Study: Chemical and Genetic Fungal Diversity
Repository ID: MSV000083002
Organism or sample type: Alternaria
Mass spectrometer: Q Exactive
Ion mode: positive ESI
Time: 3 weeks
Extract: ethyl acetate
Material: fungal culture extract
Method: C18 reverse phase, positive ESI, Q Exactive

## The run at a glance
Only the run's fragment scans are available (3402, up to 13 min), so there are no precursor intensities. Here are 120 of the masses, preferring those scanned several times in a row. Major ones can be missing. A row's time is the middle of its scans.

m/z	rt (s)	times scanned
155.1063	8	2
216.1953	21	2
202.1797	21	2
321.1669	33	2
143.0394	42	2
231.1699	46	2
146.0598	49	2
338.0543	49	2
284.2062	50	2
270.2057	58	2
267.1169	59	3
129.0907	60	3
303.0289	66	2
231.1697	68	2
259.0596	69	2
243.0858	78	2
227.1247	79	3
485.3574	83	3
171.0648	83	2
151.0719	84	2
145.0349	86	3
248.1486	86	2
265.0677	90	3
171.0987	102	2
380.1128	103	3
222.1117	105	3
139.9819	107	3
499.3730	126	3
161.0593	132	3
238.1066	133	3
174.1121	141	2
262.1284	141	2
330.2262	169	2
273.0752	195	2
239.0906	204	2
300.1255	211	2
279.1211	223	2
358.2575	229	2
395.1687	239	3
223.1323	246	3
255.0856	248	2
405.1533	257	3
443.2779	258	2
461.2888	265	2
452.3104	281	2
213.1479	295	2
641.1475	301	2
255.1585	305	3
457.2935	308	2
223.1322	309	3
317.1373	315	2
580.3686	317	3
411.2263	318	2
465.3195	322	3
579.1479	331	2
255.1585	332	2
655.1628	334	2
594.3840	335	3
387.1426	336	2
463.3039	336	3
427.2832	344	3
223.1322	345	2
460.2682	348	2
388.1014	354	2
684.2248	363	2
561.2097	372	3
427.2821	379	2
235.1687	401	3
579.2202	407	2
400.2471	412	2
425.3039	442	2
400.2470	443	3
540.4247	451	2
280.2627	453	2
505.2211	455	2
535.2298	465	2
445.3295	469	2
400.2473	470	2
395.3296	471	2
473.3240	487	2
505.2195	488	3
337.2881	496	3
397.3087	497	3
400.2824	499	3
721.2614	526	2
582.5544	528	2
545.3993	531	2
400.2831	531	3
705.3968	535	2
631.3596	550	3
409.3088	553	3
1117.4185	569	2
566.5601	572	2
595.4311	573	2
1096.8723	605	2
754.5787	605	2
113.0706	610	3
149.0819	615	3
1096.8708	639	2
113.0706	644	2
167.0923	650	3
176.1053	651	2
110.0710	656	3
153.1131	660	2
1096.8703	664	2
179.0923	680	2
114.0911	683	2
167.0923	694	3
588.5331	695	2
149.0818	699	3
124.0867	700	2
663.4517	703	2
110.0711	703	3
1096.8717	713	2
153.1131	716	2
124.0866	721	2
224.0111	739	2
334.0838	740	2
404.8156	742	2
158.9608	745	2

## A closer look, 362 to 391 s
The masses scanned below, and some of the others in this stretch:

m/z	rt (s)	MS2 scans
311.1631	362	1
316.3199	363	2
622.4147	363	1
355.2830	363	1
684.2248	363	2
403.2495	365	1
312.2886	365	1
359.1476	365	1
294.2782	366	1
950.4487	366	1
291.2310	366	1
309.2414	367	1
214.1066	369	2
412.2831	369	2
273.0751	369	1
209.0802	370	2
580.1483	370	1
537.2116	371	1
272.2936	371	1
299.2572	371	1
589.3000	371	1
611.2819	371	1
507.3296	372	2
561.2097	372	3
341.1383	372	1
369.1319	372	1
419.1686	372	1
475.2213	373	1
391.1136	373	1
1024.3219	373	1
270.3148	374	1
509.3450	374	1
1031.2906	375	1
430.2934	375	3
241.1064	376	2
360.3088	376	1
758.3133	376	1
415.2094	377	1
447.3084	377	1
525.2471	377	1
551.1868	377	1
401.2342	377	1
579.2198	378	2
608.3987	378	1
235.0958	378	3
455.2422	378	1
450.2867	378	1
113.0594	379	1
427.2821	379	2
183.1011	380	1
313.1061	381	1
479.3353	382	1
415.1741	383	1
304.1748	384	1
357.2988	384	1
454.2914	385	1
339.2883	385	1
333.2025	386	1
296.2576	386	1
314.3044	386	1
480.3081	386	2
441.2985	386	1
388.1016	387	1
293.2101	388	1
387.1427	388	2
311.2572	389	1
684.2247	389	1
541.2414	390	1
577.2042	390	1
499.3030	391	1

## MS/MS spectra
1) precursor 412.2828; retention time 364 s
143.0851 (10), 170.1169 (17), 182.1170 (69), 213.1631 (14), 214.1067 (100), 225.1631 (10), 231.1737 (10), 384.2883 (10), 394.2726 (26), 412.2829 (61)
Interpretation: Ion formula C26H38NO3+; adduct and structure open. (p = 0.99). Likely class: Prenol lipids.
Peak formulas, by exact mass:
- 412.2829 C26H38NO3+ (precursor)
- 394.2726 C26H36NO2+ loss of H2O
- 384.2883 C25H38NO2+ loss of CO
- 231.1737 C16H23O+
- 225.1631 C17H21+
- 213.1631 C16H21+
- 182.1170 C10H16NO2+
- 170.1169 C9H16NO2+
- 143.0851 C11H11+

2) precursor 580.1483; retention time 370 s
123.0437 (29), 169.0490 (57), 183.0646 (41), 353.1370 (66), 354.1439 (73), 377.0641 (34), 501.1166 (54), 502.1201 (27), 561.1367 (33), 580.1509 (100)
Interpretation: Formula only (level 4): ion C25H20F2N9O6+; adduct uncertain.
Peak formulas, by exact mass:
- 580.1509 C25H20F2N9O6+ (precursor)
- 502.1201 C22H16N9O6+ loss of C3H4F2
- 501.1166 C24H16FN7O5+•
- 377.0641 C14H10FN6O6+
- 183.0646 C9H11O4+
- 169.0490 C8H9O4+
- 123.0437 C7H7O2+

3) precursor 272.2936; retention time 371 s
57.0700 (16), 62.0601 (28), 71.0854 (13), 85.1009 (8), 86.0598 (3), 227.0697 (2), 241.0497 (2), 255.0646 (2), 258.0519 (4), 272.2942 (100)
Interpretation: C17H38NO+; most likely C17H37NO as [M+H]+. No structure assigned. (p = 0.95).
Structure candidates for C17H37NO [M+H]+, most likely first:
- CCCCCCCCCCCCCC(C)NCCO (in silico): 12%
- 2-pentadecoxyethanamine, CCCCCCCCCCCCCCCOCCN: 10%
- none of these: 78%
Peak formulas, by exact mass:
- 272.2942 C17H38NO+ (precursor)
- 85.1009 C6H13+
- 71.0854 C5H11+
- 62.0601 C2H8NO+
- 57.0700 C4H9+

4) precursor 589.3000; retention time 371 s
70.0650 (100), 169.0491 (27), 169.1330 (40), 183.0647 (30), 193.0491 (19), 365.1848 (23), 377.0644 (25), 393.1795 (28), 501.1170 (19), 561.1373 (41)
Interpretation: C33H41N4O6+; most likely C33H40N4O6 as [M+H]+. No structure assigned. (p = 0.92). Likely class: Peptidomimetics. This scan alone may not settle the call.
Structure candidates for C33H40N4O6 [M+H]+, most likely first:
- CC(C)C1NC(=O)C2CCCN2C(=O)C(Cc2ccccc2)NC(=O)C(Cc2ccccc2)OC(=O)C2CCCN2C1=O (in silico): 19%
- none of these: 81%
Peak formulas, by exact mass:
- 393.1795 C23H25N2O4+
- 377.0644 C19H11N3O6+•
- 365.1848 C22H25N2O3+
- 193.0491 C10H9O4+
- 183.0647 C9H11O4+
- 169.1330 C9H17N2O+
- 169.0491 C8H9O4+
- 70.0650 C4H8N+

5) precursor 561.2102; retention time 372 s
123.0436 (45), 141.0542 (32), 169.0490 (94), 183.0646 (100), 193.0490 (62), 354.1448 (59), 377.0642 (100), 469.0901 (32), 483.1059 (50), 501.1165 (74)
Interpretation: Best ion formula, uncertain: C32H33O9+. Another ion of the same compound would help confirm this. (p = 0.62).
Peak formulas, by exact mass:
- 377.0642 C21H13O7+
- 354.1448 C21H22O5+•
- 193.0490 C10H9O4+
- 183.0646 C9H11O4+
- 169.0490 C8H9O4+
- 141.0542 C7H9O3+
- 123.0436 C7H7O2+

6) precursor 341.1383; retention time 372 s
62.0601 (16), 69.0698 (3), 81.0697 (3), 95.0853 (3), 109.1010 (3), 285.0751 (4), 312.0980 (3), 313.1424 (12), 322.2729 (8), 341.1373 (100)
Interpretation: Losses from the precursor: CO to 313.1424, C4H8 to 285.0751. Low-mass fragments fit 109.1010 C8H13+, 95.0853 C7H11+, 81.0697 C6H9+, 69.0698 C5H9+, 62.0601 C2H8NO+. No confident formula. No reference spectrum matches.

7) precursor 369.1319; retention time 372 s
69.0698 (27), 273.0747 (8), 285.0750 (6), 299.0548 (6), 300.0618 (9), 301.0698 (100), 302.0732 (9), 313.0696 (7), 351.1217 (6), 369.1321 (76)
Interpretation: Ion formula C21H21O6+; adduct and structure open. (p = 0.99).
Peak formulas, by exact mass:
- 369.1321 C21H21O6+ (precursor)
- 351.1217 C21H19O5+ loss of H2O
- 313.0696 C17H13O6+ loss of C4H8
- 301.0698 C16H13O6+ loss of C5H8
- 299.0548 C16H11O6+ loss of C5H10
- 285.0750 C16H13O5+ loss of C5H8O
- 273.0747 C15H13O5+ loss of C6H8O
- 69.0698 C5H9+

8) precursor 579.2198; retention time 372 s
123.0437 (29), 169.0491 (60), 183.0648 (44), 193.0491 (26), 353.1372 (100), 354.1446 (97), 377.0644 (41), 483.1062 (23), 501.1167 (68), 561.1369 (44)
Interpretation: Best ion formula, uncertain: C32H35O10+. This scan alone may not settle the call. (p = 0.69).
Peak formulas, by exact mass:
- 377.0644 C21H13O7+
- 354.1446 C21H22O5+•
- 353.1372 C21H21O5+
- 193.0491 C10H9O4+
- 183.0648 C9H11O4+
- 169.0491 C8H9O4+
- 123.0437 C7H7O2+

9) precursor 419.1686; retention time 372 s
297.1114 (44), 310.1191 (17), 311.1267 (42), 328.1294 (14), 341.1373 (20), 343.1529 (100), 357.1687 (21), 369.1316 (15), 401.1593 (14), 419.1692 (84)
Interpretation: C22H27O8+; most likely C22H26O8 as [M+H]+. No structure assigned. (p = 0.84).
Peak formulas, by exact mass:
- 419.1692 C22H27O8+ (precursor)
- 401.1593 C22H25O7+ loss of H2O
- 369.1316 C21H21O6+
- 357.1687 C21H25O5+ loss of CH2O3
- 343.1529 C20H23O5+ loss of C2H4O3
- 341.1373 C20H21O5+ loss of C2H6O3
- 328.1294 C19H20O5+•
- 311.1267 C19H19O4+
- 310.1191 C19H18O4+•
- 297.1114 C18H17O4+

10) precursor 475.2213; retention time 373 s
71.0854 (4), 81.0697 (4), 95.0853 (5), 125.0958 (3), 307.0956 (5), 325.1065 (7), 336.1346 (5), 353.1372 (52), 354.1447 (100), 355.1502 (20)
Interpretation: C28H31N2O5+; most likely C28H30N2O5 as [M+H]+. No structure assigned. This scan alone may not settle the call. (p = 0.88).
Peak formulas, by exact mass:
- 354.1447 C21H22O5+•
- 353.1372 C21H21O5+
- 325.1065 C19H17O5+
- 307.0956 C19H15O4+
- 95.0853 C7H11+
- 81.0697 C6H9+

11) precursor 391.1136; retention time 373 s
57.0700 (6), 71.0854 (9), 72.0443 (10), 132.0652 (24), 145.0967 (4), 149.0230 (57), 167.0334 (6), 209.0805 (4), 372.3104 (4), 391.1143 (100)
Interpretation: [M+Na]+ of C21H20O6; best candidate, uncertain: curcumin, COc1cc(C=CC(=O)CC(=O)C=Cc2ccc(O)c(OC)c2)ccc1O. (p = 0.61).
Structure candidates for C21H20O6 [M+Na]+, most likely first:
- curcumin, COc1cc(C=CC(=O)CC(=O)C=Cc2ccc(O)c(OC)c2)ccc1O: 61%
- none of these: 39%
Peak formulas, by exact mass:
- 391.1143 C21H20NaO6+ (precursor)
- 209.0805 C11H13O4+
- 167.0334 C8H7O4+
- 149.0230 C8H5O3+
- 71.0854 C5H11+
- 57.0700 C4H9+

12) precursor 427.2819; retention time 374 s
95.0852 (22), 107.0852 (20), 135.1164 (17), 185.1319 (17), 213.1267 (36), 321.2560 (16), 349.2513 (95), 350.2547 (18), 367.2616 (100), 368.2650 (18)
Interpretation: Ion formula C27H39O4+; adduct and structure open. (p = 0.99).
Peak formulas, by exact mass:
- 367.2616 C25H35O2+ loss of C2H4O2
- 349.2513 C25H33O+ loss of C2H6O3
- 321.2560 C24H33+
- 213.1267 C15H17O+
- 185.1319 C14H17+
- 135.1164 C10H15+
- 107.0852 C8H11+
- 95.0852 C7H11+

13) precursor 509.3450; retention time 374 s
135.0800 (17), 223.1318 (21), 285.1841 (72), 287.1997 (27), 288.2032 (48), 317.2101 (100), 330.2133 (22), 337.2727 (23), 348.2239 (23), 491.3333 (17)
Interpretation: Losses from the precursor: H2O to 491.3333. Low-mass fragments fit 135.0800 C9H11O+. No confident formula. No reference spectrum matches.

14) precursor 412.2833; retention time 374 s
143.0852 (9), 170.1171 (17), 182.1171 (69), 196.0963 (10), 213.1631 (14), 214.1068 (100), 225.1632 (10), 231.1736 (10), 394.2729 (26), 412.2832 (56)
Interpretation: Ion formula C26H38NO3+; adduct and structure open. (p = 0.99). Likely class: Prenol lipids.
Peak formulas, by exact mass:
- 412.2832 C26H38NO3+ (precursor)
- 394.2729 C26H36NO2+ loss of H2O
- 231.1736 C16H23O+
- 225.1632 C17H21+
- 213.1631 C16H21+
- 196.0963 C10H14NO3+
- 182.1171 C10H16NO2+
- 170.1171 C9H16NO2+
- 143.0852 C11H11+

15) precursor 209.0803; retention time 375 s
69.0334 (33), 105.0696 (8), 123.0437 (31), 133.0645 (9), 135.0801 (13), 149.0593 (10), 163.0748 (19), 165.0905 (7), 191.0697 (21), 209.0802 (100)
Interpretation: Ion formula C11H13O4+; adduct and structure open. (p = 1.00).
Peak formulas, by exact mass:
- 209.0802 C11H13O4+ (precursor)
- 191.0697 C11H11O3+ loss of H2O
- 165.0905 C10H13O2+ loss of CO2
- 163.0748 C10H11O2+ loss of CH2O2
- 149.0593 C9H9O2+ loss of C2H4O2
- 135.0801 C9H11O+ loss of C2H2O3
- 133.0645 C9H9O+ loss of C2H4O3
- 123.0437 C7H7O2+ loss of C4H6O2
- 105.0696 C8H9+
- 69.0334 C4H5O+

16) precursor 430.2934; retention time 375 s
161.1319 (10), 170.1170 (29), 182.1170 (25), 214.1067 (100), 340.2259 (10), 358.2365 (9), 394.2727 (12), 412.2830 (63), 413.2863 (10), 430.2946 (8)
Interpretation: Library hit: CCC(C)c1c(O)c(C(=O)C2C3C(C)CC(C)CC3C=CC2C2(C)OC2C)c(O)n1C; C26H39NO4; [M+H]+.
Peak formulas, by exact mass:
- 430.2946 C26H40NO4+ (precursor)
- 412.2830 C26H38NO3+ loss of H2O
- 394.2727 C26H36NO2+ loss of 2 H2O
- 358.2365 C22H32NO3+ (*C1C=CC2CC(C)CC(C)C2C1C(=O)c1c(O)c(C(C)CC)n(C)c1O)
- 340.2259 C22H30NO2+ loss of C4H10O2
- 214.1067 C10H16NO4+
- 182.1170 C10H16NO2+
- 170.1170 C9H16NO2+ (*c1c(O)c(C(C)CC)n(C)c1O)
- 161.1319 C12H17+

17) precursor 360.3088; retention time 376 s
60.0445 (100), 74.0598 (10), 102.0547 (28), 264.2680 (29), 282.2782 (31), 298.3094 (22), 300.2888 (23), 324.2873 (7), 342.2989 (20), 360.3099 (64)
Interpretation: Tentative: Cer 20:0;O3 (C20H41NO4, [M+H]+). Sum composition; the individual chains are not resolved. Class: ceramide.
Peak formulas, by exact mass:
- 360.3099 C20H42NO4+ (precursor)
- 342.2989 C20H40NO3+ loss of H2O
- 300.2888 C18H38NO2+ loss of C2H4O2
- 282.2782 C18H36NO+ loss of C2H6O3
- 264.2680 C18H34N+
- 102.0547 C4H8NO2+
- 74.0598 C3H8NO+
- 60.0445 C2H6NO+

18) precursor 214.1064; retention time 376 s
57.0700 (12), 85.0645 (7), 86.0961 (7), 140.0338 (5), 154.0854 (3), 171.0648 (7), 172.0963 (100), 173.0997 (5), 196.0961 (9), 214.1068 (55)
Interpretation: Ion formula C10H16NO4+; adduct and structure open. (p = 1.00).
Peak formulas, by exact mass:
- 214.1068 C10H16NO4+ (precursor)
- 196.0961 C10H14NO3+ loss of H2O
- 172.0963 C8H14NO3+ loss of C2H2O
- 171.0648 C8H11O4+ loss of C2H5N
- 140.0338 C6H6NO3+ loss of C4H10O
- 86.0961 C5H12N+
- 85.0645 C5H9O+
- 57.0700 C4H9+

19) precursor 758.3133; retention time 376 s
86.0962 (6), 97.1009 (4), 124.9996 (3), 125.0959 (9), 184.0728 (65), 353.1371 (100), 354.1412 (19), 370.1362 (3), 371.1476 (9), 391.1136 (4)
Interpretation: Low-mass fragments fit 125.0959 C8H13O+, 86.0962 C5H12N+. No confident formula. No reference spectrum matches.

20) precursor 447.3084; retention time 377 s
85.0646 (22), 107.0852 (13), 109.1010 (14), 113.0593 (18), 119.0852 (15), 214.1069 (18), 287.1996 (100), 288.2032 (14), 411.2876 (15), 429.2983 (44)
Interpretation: Ion formula C27H43O5+; adduct and structure open. (p = 1.00).
Peak formulas, by exact mass:
- 429.2983 C27H41O4+ loss of H2O
- 411.2876 C27H39O3+ loss of 2 H2O
- 287.1996 C19H27O2+
- 119.0852 C9H11+
- 113.0593 C6H9O2+
- 109.1010 C8H13+
- 107.0852 C8H11+
- 85.0646 C5H9O+

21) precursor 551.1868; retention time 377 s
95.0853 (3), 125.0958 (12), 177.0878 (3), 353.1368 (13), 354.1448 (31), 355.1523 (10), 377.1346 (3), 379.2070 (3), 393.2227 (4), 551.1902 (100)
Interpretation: Best ion formula, uncertain: C28H32NaO10+. (p = 0.63).
Peak formulas, by exact mass:
- 551.1902 C28H32NaO10+ (precursor)
- 377.1346 C21H22NaO5+
- 355.1523 C21H23O5+
- 354.1448 C21H22O5+•
- 353.1368 C21H21O5+
- 177.0878 C9H14NaO2+
- 125.0958 C8H13O+
- 95.0853 C7H11+

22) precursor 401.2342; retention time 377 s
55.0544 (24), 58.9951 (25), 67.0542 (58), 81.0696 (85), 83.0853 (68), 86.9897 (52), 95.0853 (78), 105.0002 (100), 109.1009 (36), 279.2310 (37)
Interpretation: Level 4: C21H37O5S+.
Peak formulas, by exact mass:
- 279.2310 C18H31O2+
- 109.1009 C8H13+
- 105.0002 C3H5O2S+
- 95.0853 C7H11+
- 86.9897 C3H3OS+
- 83.0853 C6H11+
- 81.0696 C6H9+
- 67.0542 C5H7+
- 58.9951 C2H3S+
- 55.0544 C4H7+

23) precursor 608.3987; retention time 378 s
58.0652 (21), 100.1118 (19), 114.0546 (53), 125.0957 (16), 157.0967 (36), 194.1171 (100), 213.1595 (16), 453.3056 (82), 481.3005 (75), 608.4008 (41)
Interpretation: Level 3: related to the [M+H]+ ion of Destruxin B, CCC(C)C1NC(=O)C2CCCN2C(=O)C(CC(C)C)OC(=O)CCNC(=O)C(C)N(C)C(=O)C(C(C)C)N(C)C1=O, with +CH2 (+14.0157 Da). So [M+H]+ of C31H53N5O7. Reads as one more CH2 (methylated form or homolog). Treat the relationship as a lead only.
Peak formulas, by exact mass:
- 608.4008 C31H54N5O7+ (precursor)
- 481.3005 C24H41N4O6+
- 453.3056 C23H41N4O5+
- 213.1595 C11H21N2O2+
- 194.1171 C11H16NO2+
- 157.0967 C7H13N2O2+
- 114.0546 C5H8NO2+
- 100.1118 C6H14N+
- 58.0652 C3H8N+

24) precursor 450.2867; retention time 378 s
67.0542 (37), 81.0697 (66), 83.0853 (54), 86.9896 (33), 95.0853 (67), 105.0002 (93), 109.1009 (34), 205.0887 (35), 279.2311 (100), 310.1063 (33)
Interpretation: C22H44NO6S+; most likely C22H40O6S as [M+NH4]+. No structure assigned. (p = 0.94).
Peak formulas, by exact mass:
- 279.2311 C18H31O2+
- 205.0887 C9H17O3S+
- 109.1009 C8H13+
- 105.0002 C3H5O2S+
- 95.0853 C7H11+
- 86.9896 C3H3OS+
- 83.0853 C6H11+
- 81.0697 C6H9+
- 67.0542 C5H7+

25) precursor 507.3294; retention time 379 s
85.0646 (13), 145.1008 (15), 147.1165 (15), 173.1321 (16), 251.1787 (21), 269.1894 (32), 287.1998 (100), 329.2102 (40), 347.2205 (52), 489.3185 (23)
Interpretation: Ion formula C29H47O7+; adduct and structure open. (p = 1.00).
Peak formulas, by exact mass:
- 489.3185 C29H45O6+ loss of H2O
- 347.2205 C21H31O4+
- 329.2102 C21H29O3+
- 287.1998 C19H27O2+
- 269.1894 C19H25O+
- 251.1787 C19H23+
- 173.1321 C13H17+
- 147.1165 C11H15+
- 145.1008 C11H13+
- 85.0646 C5H9O+

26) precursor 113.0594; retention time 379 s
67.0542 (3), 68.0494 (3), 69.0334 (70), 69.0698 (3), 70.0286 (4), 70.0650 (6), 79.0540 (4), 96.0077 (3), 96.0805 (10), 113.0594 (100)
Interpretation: [M+H-H2O]+ of C6H10O3; best candidate, uncertain: (Hydroxyethyl)methacrylate, C=C(C)C(=O)OCCO. (p = 0.67).
Structure candidates for C6H10O3 [M+H-H2O]+, most likely first:
- (Hydroxyethyl)methacrylate, C=C(C)C(=O)OCCO: 67%
- none of these: 33%
Peak formulas, by exact mass:
- 113.0594 C6H9O2+ (precursor)
- 69.0698 C5H9+ loss of CO2
- 69.0334 C4H5O+ loss of C2H4O

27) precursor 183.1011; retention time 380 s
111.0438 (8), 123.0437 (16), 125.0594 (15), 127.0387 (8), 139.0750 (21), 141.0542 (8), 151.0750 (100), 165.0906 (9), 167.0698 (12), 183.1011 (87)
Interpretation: Ion formula C10H15O3+; adduct and structure open. (p = 1.00).
Peak formulas, by exact mass:
- 183.1011 C10H15O3+ (precursor)
- 167.0698 C9H11O3+ loss of CH4
- 165.0906 C10H13O2+ loss of H2O
- 151.0750 C9H11O2+ loss of CH4O
- 141.0542 C7H9O3+ loss of C3H6
- 139.0750 C8H11O2+ loss of C2H4O
- 127.0387 C6H7O3+ loss of C4H8
- 125.0594 C7H9O2+ loss of C3H6O
- 123.0437 C7H7O2+ loss of C3H8O
- 111.0438 C6H7O2+ loss of C4H8O

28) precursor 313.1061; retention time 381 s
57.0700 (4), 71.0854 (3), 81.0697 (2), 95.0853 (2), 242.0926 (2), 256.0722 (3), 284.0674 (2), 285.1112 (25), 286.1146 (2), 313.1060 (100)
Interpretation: Ion formula C18H17O5+; adduct and structure open. (p = 0.99).
Peak formulas, by exact mass:
- 313.1060 C18H17O5+ (precursor)
- 285.1112 C17H17O4+ loss of CO
- 256.0722 C15H12O4+•
- 95.0853 C7H11+
- 81.0697 C6H9+
- 57.0700 C4H9+

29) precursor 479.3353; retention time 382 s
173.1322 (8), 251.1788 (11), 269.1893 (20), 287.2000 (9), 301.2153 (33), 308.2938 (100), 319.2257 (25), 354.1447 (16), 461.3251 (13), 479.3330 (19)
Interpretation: C28H47O6+; most likely C28H46O6 as [M+H]+. No structure assigned.

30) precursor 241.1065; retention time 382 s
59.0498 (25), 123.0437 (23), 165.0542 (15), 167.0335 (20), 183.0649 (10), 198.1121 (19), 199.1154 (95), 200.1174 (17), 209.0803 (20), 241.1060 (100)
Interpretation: Best ion formula, uncertain: C12H17O5+.

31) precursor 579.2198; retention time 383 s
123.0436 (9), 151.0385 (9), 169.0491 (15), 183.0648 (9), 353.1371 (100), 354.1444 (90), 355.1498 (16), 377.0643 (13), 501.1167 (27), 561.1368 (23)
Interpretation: Best ion formula, uncertain: C32H35O10+. This scan alone may not settle the call. (p = 0.74).
Peak formulas, by exact mass:
- 377.0643 C21H13O7+
- 354.1444 C21H22O5+•
- 353.1371 C21H21O5+
- 183.0648 C9H11O4+
- 169.0491 C8H9O4+
- 151.0385 C8H7O3+
- 123.0436 C7H7O2+

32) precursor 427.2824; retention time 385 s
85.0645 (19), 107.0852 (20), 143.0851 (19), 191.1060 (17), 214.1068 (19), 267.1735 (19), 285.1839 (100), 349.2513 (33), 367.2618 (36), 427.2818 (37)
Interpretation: Best ion formula, uncertain: C27H39O4+. (p = 0.63).
Peak formulas, by exact mass:
- 427.2818 C27H39O4+ (precursor)
- 367.2618 C25H35O2+ loss of C2H4O2
- 349.2513 C25H33O+ loss of C2H6O3
- 285.1839 C19H25O2+
- 267.1735 C19H23O+
- 191.1060 C12H15O2+
- 143.0851 C11H11+
- 107.0852 C8H11+
- 85.0645 C5H9O+

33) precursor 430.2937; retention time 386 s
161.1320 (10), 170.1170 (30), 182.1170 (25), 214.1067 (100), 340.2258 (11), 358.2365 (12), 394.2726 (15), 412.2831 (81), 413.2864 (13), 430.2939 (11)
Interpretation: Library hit: C1=CC(C2(C)OC2C)C(C(=O)c2c(O)c(C(C)CC)n(C)c2O)C2C(C)CC(C)CC12; C26H39NO4; [M+H]+.
Peak formulas, by exact mass:
- 430.2939 C26H40NO4+ (precursor)
- 412.2831 C26H38NO3+ loss of H2O
- 394.2726 C26H36NO2+ loss of 2 H2O
- 358.2365 C22H32NO3+ (*C1C=CC2CC(C)CC(C)C2C1C(=O)c1c(O)c(C(C)CC)n(C)c1O)
- 340.2258 C22H30NO2+ loss of C4H10O2
- 214.1067 C10H16NO4+
- 182.1170 C10H16NO2+
- 170.1170 C9H16NO2+ (*c1c(O)c(C(C)CC)n(C)c1O)
- 161.1320 C12H17+

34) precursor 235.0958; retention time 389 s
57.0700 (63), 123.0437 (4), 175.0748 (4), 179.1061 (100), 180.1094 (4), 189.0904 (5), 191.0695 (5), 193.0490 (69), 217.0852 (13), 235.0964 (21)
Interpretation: Ion formula C13H15O4+; adduct and structure open. This scan alone may not settle the call. (p = 0.97).
Peak formulas, by exact mass:
- 235.0964 C13H15O4+ (precursor)
- 217.0852 C13H13O3+ loss of H2O
- 193.0490 C10H9O4+ loss of C3H6
- 191.0695 C11H11O3+ loss of C2H4O
- 189.0904 C12H13O2+ loss of CH2O2
- 179.1061 C11H15O2+ loss of C2O2
- 175.0748 C11H11O2+ loss of C2H4O2
- 123.0437 C7H7O2+
- 57.0700 C4H9+

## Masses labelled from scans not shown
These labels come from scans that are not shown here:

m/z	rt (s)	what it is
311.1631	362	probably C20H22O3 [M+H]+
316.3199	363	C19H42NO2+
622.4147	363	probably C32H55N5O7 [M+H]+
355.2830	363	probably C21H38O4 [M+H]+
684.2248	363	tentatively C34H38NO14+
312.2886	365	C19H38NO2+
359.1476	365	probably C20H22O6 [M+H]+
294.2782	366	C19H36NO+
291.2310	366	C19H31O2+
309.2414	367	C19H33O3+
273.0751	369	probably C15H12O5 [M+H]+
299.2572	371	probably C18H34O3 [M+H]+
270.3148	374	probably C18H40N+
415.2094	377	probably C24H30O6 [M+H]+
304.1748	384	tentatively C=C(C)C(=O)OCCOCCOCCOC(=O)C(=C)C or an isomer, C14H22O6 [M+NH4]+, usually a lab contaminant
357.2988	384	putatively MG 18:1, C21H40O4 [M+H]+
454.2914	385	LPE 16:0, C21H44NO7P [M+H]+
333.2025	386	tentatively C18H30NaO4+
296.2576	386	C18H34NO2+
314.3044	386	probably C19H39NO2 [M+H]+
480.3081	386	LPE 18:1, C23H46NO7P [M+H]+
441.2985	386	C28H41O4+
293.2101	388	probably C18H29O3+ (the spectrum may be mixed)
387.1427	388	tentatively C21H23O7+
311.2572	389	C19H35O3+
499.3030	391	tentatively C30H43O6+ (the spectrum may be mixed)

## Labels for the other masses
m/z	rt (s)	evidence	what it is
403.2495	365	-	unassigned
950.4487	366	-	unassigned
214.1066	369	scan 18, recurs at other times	C10H16NO4+ (perhaps background, or a peak's tail)
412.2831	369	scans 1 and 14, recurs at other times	C26H38NO3+ (perhaps background, or a peak's tail)
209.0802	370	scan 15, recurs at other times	C11H13O4+ (perhaps background, or a peak's tail)
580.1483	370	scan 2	C25H20F2N9O6+
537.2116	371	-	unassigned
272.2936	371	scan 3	probably C17H37NO [M+H]+
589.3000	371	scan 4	probably C33H40N4O6 [M+H]+
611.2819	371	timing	probably [M+Na]+ of the molecule that gives 589.3000 (C33H40N4O6)
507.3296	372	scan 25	C29H47O7+
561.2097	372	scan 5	tentatively C32H33O9+
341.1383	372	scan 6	unassigned
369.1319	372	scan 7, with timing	probably [M+H]+ of the molecule that gives 391.1136 (tentatively curcumin)
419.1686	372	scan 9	probably C22H26O8 [M+H]+
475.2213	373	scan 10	probably C28H30N2O5 [M+H]+
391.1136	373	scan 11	tentatively curcumin, C21H20O6 [M+Na]+
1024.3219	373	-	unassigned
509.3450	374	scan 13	unassigned
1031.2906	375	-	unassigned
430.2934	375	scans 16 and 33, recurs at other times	putatively CCC(C)c1c(O)c(C(=O)C2C3C(C)CC(C)CC3C=CC2C2(C)OC2C)c(O)n1C, C26H39NO4 [M+H]+ (perhaps background, or a peak's tail)
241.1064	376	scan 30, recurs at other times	tentatively C12H17O5+ (perhaps background, or a peak's tail)
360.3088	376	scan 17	tentatively Cer 20:0;O3 or an isomer, C20H41NO4 [M+H]+
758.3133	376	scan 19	unassigned
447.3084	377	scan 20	C27H43O5+
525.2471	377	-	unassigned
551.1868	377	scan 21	tentatively C28H32NaO10+
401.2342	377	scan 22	C21H37O5S+
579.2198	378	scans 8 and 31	tentatively C32H35O10+
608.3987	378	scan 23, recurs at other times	probably C31H53N5O7 [M+H]+ (perhaps background, or a peak's tail)
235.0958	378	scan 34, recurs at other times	probably C13H15O4+ (perhaps background, or a peak's tail)
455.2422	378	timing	probably [M+Na]+ of the molecule that gives 450.2867 (C22H40O6S)
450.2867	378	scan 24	probably C22H40O6S [M+NH4]+
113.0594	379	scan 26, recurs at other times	tentatively (Hydroxyethyl)methacrylate, C6H10O3 [M+H-H2O]+, usually a lab contaminant (perhaps background, or a peak's tail)
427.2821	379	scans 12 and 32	C27H39O4+
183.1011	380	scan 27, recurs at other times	C10H15O3+ (perhaps background, or a peak's tail)
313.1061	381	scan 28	C18H17O5+
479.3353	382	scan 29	probably C28H46O6 [M+H]+
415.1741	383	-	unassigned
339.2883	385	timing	probably [M+H-H2O]+ of the molecule that gives 357.2988 (putatively MG 18:1)
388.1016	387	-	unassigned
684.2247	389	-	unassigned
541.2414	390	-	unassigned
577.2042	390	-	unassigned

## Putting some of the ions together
- At 371 s, 2 masses probably come from one molecule, C33H40N4O6: 589.3000 [M+H]+ and 611.2819 [M+Na]+.
- At 373 s, 2 masses probably come from one molecule, tentatively curcumin (C21H20O6): 391.1136 [M+Na]+ and 369.1319 [M+H]+.
- At 378 s, 2 masses probably come from one molecule, C22H40O6S: 450.2867 [M+NH4]+ and 455.2422 [M+Na]+.
- At 384 s, 2 masses probably come from one molecule, putatively MG 18:1 (C21H40O4): 357.2988 [M+H]+ and 339.2883 [M+H-H2O]+.